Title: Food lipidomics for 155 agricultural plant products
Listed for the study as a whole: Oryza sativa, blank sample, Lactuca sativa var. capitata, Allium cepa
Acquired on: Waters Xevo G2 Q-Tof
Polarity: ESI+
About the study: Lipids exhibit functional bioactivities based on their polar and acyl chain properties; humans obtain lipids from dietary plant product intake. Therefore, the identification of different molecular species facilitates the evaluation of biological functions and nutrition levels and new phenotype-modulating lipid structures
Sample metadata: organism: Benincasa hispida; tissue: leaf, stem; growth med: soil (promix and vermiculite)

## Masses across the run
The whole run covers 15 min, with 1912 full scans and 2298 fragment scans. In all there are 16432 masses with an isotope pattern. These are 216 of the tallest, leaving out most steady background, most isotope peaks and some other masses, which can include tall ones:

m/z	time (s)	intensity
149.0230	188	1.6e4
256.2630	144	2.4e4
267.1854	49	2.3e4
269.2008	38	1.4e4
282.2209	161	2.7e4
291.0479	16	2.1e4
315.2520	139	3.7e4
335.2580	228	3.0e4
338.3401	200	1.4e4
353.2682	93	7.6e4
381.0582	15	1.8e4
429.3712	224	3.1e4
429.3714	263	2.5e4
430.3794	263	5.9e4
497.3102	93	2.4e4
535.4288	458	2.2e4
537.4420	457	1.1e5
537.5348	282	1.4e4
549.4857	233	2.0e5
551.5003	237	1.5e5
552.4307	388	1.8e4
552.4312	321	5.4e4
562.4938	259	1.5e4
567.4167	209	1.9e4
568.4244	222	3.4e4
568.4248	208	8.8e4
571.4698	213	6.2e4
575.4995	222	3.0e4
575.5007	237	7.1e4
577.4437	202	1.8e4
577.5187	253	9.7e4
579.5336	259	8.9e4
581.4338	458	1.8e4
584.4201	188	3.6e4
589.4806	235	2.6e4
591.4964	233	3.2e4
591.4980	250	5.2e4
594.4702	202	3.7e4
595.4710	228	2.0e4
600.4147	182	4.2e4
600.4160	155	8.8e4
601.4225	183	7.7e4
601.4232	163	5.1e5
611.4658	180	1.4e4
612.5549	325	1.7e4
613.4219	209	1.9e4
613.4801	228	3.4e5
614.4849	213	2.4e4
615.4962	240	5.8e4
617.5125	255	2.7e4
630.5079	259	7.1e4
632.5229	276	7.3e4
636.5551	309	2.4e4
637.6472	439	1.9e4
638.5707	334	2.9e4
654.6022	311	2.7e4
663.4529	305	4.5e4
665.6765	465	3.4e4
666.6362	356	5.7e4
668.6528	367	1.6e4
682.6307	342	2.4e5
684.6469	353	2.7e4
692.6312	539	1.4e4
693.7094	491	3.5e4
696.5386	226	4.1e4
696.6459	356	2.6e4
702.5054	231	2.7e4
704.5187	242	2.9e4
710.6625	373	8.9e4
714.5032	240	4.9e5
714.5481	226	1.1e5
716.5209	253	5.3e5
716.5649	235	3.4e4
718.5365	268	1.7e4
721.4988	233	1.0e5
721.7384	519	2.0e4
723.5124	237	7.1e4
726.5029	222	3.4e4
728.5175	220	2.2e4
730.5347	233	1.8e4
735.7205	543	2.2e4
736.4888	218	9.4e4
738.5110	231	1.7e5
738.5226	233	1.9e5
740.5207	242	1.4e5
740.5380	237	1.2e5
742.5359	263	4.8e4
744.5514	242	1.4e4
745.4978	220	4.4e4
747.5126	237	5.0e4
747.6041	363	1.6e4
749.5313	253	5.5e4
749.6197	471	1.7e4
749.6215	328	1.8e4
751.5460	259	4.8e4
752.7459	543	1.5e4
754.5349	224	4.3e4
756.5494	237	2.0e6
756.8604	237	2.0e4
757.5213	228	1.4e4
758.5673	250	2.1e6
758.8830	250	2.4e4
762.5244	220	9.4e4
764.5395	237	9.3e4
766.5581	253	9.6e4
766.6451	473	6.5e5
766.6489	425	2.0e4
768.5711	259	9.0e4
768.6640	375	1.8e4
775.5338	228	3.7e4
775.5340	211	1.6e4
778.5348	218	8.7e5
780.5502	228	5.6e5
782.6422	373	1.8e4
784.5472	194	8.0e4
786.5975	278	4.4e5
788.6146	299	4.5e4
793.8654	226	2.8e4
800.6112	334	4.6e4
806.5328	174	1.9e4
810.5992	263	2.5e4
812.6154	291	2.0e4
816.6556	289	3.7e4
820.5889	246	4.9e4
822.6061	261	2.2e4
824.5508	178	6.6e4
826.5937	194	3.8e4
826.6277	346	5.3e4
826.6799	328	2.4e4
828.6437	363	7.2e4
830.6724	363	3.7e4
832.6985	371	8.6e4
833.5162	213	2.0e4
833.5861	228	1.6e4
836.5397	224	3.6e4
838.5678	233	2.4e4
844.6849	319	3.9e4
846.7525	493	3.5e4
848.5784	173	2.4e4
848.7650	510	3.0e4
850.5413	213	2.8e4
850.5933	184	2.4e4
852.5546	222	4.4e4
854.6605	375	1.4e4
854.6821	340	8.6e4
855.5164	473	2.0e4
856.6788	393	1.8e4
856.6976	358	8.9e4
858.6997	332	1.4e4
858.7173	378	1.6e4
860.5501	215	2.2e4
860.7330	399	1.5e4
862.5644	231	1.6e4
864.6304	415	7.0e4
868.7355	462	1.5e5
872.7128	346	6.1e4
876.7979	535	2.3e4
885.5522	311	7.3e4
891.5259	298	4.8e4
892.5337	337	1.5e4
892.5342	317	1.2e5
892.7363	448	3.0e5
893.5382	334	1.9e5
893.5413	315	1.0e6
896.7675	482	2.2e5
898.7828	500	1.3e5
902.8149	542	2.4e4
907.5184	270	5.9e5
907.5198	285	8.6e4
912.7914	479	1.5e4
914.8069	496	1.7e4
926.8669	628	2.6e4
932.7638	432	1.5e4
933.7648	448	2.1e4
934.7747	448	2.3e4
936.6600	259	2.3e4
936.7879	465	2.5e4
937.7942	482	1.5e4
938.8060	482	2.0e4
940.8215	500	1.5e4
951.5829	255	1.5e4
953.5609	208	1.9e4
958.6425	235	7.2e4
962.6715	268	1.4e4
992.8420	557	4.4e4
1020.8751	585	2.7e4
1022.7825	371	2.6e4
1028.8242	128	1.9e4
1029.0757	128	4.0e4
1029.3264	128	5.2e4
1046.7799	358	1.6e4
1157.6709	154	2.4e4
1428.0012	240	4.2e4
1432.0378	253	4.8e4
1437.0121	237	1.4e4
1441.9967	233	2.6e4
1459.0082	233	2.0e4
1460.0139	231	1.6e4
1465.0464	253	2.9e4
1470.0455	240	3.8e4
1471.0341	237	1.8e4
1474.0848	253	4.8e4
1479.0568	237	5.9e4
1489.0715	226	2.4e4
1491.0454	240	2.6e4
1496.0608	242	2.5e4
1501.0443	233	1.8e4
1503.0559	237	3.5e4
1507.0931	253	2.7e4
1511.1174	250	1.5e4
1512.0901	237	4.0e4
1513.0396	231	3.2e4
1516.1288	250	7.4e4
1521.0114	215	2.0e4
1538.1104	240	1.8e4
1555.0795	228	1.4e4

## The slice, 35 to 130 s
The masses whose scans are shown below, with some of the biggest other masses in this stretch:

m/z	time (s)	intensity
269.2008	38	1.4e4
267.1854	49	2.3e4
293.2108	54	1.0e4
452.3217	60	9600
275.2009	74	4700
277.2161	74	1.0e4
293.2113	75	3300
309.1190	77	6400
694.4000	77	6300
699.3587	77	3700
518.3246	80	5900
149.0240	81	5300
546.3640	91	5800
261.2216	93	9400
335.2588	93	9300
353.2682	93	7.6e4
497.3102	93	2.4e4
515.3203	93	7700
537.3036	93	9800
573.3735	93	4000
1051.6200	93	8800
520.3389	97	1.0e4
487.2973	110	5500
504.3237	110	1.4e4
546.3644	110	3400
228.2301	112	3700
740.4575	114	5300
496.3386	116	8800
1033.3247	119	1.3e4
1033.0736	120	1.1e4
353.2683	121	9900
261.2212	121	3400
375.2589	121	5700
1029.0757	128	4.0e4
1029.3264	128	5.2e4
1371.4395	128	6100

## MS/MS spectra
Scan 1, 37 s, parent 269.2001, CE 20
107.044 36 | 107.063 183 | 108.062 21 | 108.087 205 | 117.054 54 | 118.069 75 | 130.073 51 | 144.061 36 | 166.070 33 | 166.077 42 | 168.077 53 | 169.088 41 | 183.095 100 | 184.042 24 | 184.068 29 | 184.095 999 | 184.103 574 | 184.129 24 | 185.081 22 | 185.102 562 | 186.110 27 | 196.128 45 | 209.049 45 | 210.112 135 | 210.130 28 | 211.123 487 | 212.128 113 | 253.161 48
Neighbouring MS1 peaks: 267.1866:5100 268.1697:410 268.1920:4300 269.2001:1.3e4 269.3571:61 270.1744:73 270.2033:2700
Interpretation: Ion formula C18H25N2+; adduct and structure open. A better scan would help confirm this. Some main peaks are unassigned, so the spectrum may be mixed.

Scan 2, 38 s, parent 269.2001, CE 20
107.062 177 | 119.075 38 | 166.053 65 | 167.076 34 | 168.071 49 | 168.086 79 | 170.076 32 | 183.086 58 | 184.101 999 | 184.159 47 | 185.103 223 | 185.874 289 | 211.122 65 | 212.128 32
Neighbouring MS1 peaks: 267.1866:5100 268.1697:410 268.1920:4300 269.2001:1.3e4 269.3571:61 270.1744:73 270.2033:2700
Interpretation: Tentatively 6PPD, CC(C)CC(C)Nc1ccc(Nc2ccccc2)cc1 (C18H24N2, [M+H]+).

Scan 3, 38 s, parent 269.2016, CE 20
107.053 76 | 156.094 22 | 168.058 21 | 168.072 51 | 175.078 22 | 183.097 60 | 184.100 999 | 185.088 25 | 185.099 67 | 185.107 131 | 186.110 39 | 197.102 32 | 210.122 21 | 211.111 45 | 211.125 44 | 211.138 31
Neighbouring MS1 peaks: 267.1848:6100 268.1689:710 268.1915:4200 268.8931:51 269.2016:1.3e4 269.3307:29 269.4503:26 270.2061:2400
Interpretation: 6PPD, CC(C)CC(C)Nc1ccc(Nc2ccccc2)cc1; C18H24N2, [M+H]+. No standard was run. A better scan would help confirm this. Confidence 0.93.
Ranked candidates for C18H24N2 [M+H]+: 6PPD, CC(C)CC(C)Nc1ccc(Nc2ccccc2)cc1, p=93%; not listed, p=7%
Peak formulas, by exact mass: 184.100 C12H12N2+•; 185.107 C12H13N2+ (C6H12 lost)

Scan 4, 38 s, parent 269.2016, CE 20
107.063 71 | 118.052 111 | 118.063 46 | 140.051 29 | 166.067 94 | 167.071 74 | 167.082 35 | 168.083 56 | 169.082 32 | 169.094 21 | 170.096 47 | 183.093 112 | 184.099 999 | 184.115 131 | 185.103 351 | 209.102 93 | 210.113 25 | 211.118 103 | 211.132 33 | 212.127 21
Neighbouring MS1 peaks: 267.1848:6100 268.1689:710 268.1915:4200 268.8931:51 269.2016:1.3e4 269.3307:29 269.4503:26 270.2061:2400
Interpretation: 6PPD, CC(C)CC(C)Nc1ccc(Nc2ccccc2)cc1; C18H24N2, [M+H]+. No standard was run. A better scan would help confirm this. Confidence 0.93.
Ranked candidates for C18H24N2 [M+H]+: 6PPD, CC(C)CC(C)Nc1ccc(Nc2ccccc2)cc1, p=93%; not listed, p=7%
Peak formulas, by exact mass: 118.052 C7H6N2+•; 170.096 C12H12N+ (C6H13N lost); 184.099 C12H12N2+•

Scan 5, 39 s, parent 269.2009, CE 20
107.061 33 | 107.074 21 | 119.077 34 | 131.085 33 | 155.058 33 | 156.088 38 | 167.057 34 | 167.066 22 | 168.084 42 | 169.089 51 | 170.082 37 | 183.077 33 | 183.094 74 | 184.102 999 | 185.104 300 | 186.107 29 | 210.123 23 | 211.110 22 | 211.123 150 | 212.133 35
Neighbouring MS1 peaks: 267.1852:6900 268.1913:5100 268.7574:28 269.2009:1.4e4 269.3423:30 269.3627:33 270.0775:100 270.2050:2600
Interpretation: Ion formula C18H25N2+; adduct and structure open. A better scan would help confirm this. Some main peaks are unassigned, so the spectrum may be mixed.

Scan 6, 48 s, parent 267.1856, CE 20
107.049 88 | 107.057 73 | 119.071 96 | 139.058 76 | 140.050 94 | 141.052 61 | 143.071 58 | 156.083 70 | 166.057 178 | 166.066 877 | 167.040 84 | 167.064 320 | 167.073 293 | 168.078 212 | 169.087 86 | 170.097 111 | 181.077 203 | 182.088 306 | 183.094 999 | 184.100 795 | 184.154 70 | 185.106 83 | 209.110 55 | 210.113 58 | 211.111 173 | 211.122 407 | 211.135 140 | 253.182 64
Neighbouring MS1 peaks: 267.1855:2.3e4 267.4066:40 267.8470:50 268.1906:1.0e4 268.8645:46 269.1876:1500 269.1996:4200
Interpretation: Ion formula C18H23N2+; adduct and structure open. A better scan would help confirm this.

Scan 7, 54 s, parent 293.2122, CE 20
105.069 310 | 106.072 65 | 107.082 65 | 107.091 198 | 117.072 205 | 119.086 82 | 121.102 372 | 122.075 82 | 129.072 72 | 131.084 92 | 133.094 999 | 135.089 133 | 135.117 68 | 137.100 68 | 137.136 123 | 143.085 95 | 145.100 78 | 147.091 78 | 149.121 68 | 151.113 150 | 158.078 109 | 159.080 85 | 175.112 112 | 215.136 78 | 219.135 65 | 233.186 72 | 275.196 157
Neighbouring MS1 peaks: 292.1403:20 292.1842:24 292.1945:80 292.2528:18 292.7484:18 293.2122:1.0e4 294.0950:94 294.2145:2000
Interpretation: Low-mass fragments fit 151.113 C10H15O+, 135.117 C10H15+, 119.086 C9H11+, 105.069 C8H9+. No confident formula. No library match.

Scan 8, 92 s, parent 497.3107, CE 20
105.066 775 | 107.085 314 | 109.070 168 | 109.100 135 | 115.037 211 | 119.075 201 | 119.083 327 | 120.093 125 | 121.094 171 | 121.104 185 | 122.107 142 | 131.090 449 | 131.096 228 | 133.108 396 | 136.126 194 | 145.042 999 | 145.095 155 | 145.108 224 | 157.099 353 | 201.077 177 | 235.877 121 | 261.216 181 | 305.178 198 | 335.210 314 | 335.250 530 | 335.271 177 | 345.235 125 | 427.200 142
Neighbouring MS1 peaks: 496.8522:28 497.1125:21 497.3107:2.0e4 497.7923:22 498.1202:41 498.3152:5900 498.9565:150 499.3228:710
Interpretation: Best ion formula, uncertain: C27H45O8+. A better scan would help confirm this. Some main peaks are unassigned, so the spectrum may be mixed.

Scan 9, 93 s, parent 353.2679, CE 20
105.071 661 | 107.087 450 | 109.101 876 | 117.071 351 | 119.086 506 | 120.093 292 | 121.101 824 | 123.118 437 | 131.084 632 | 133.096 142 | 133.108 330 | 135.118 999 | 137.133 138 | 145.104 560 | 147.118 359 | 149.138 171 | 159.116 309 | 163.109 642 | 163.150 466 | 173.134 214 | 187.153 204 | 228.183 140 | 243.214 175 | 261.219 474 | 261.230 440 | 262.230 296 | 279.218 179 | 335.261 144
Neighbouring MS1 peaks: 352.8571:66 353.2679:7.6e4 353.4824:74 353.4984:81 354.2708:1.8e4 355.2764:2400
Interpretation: Ion formula C21H37O4+; adduct and structure open. A better scan would help confirm this.

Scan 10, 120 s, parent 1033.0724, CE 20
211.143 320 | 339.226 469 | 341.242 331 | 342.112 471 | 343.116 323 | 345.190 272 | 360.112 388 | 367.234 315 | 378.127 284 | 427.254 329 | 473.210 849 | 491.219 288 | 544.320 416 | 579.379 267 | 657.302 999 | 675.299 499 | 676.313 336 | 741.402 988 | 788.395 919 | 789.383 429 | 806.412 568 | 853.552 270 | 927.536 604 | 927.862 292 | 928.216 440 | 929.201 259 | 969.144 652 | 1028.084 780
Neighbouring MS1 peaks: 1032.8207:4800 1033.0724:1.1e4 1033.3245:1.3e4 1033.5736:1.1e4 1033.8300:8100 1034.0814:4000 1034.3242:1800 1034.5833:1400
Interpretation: Reads as multiply charged ion. This ion alone may not settle the call. Confidence 0.90. The spectrum may be mixed.

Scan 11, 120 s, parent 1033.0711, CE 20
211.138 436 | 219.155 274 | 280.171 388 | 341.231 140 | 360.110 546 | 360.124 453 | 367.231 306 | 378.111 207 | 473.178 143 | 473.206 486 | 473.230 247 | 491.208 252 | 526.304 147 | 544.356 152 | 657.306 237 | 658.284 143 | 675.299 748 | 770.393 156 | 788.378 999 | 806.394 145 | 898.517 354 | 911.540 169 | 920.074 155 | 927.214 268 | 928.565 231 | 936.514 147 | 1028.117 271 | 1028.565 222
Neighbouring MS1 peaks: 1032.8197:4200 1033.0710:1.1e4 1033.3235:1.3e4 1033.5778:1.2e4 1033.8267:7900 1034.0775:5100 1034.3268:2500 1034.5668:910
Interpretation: Reads as multiply charged ion. This ion alone may not settle the call. Confidence 0.90. The spectrum may be mixed.

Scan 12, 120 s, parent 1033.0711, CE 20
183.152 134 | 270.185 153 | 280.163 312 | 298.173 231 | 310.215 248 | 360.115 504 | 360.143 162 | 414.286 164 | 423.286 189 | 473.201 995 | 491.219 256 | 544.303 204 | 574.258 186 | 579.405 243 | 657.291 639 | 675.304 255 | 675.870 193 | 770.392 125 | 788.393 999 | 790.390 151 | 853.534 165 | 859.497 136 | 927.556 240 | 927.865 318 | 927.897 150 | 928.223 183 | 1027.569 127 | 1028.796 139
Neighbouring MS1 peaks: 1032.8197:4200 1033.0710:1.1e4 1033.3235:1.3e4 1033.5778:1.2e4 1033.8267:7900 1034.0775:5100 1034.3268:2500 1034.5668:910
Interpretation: Reads as multiply charged ion. This ion alone may not settle the call. Confidence 0.90. The spectrum may be mixed.

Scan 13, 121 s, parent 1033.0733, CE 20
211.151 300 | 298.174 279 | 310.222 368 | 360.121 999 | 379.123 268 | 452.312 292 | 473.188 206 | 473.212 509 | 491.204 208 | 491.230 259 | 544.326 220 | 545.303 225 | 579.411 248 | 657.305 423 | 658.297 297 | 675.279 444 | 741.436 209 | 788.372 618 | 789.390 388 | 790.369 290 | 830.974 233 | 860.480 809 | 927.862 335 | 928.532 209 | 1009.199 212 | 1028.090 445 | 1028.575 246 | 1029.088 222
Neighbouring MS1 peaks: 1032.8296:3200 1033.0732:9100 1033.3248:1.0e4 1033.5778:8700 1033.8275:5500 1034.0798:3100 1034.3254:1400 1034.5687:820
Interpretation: Reads as multiply charged ion. This ion alone may not settle the call. Confidence 0.90. The spectrum may be mixed.

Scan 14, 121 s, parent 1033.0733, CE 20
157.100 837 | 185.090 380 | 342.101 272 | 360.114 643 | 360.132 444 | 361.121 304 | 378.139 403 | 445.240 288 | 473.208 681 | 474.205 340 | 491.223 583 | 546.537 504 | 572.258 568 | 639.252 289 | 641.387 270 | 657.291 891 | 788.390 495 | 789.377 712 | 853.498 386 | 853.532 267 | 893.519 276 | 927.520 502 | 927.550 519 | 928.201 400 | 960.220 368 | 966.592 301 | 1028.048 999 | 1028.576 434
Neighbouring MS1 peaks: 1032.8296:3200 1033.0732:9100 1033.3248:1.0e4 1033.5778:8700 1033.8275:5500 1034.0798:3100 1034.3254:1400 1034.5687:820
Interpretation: Reads as multiply charged ion. This ion alone may not settle the call. Confidence 0.90. The spectrum may be mixed.

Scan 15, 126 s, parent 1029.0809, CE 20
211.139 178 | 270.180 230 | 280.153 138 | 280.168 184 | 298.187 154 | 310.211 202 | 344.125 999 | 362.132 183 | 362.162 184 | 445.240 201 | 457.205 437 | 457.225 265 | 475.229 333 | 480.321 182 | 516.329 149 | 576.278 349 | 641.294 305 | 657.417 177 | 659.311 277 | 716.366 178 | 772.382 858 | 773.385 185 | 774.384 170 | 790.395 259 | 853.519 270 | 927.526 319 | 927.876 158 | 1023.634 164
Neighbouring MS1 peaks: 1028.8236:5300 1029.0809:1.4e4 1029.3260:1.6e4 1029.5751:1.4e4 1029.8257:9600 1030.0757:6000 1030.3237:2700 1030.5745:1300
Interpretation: Reads as multiply charged ion. This ion alone may not settle the call. Confidence 0.90. The spectrum may be mixed.

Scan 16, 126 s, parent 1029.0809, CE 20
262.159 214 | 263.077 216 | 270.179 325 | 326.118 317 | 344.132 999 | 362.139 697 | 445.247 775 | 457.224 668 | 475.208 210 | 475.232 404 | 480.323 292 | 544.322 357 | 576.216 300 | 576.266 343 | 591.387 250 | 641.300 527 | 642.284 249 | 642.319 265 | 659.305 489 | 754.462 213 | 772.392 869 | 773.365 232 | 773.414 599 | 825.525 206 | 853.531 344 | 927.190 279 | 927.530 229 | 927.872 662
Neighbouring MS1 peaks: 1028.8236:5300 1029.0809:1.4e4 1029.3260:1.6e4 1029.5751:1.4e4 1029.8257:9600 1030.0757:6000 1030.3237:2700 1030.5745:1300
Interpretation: Reads as multiply charged ion. This ion alone may not settle the call. Confidence 0.90. The spectrum may be mixed.

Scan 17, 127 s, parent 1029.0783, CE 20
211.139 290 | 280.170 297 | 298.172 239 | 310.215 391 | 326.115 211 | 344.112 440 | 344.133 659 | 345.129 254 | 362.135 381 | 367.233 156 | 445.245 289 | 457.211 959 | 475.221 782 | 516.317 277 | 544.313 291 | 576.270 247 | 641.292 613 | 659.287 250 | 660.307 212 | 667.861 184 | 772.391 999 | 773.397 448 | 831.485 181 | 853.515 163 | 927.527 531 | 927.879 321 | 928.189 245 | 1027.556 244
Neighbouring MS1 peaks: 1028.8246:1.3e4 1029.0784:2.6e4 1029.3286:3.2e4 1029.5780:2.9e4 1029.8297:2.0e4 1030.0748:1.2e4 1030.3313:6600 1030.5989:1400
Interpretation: Reads as multiply charged ion. This ion alone may not settle the call. Confidence 0.90. The spectrum may be mixed.

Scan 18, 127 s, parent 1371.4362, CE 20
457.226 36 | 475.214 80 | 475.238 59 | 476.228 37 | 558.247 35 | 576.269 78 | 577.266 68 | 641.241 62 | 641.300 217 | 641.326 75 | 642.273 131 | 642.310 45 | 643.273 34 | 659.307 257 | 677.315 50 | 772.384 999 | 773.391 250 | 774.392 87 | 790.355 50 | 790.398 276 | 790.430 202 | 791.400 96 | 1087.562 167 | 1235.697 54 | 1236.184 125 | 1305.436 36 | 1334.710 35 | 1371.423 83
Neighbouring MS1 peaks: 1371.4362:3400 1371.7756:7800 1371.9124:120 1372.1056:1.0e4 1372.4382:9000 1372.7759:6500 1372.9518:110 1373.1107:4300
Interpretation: Reads as multiply charged ion. This ion alone may not settle the call. Confidence 0.90. The spectrum may be mixed.

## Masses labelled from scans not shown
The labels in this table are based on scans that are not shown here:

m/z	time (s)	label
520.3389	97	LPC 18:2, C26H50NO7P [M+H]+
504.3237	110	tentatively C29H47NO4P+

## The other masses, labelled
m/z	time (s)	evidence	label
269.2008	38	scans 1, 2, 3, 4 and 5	likely 6PPD, C18H24N2 [M+H]+, usually a lab contaminant
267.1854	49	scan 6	probably C18H23N2+
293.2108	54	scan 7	unknown
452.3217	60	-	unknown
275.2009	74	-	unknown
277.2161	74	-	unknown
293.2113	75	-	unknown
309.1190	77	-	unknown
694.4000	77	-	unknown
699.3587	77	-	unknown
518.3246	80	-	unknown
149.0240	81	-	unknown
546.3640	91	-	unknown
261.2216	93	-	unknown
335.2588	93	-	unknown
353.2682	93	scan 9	probably C21H37O4+
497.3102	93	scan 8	tentatively C27H45O8+ (the spectrum may be mixed)
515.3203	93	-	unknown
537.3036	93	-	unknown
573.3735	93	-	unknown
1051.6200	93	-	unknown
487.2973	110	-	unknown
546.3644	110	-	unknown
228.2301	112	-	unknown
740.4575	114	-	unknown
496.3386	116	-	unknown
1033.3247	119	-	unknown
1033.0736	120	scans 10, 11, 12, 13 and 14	probably a multiply charged ion
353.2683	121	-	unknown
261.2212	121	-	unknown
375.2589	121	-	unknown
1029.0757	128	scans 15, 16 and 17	probably a multiply charged ion
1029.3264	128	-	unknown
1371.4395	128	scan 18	probably a multiply charged ion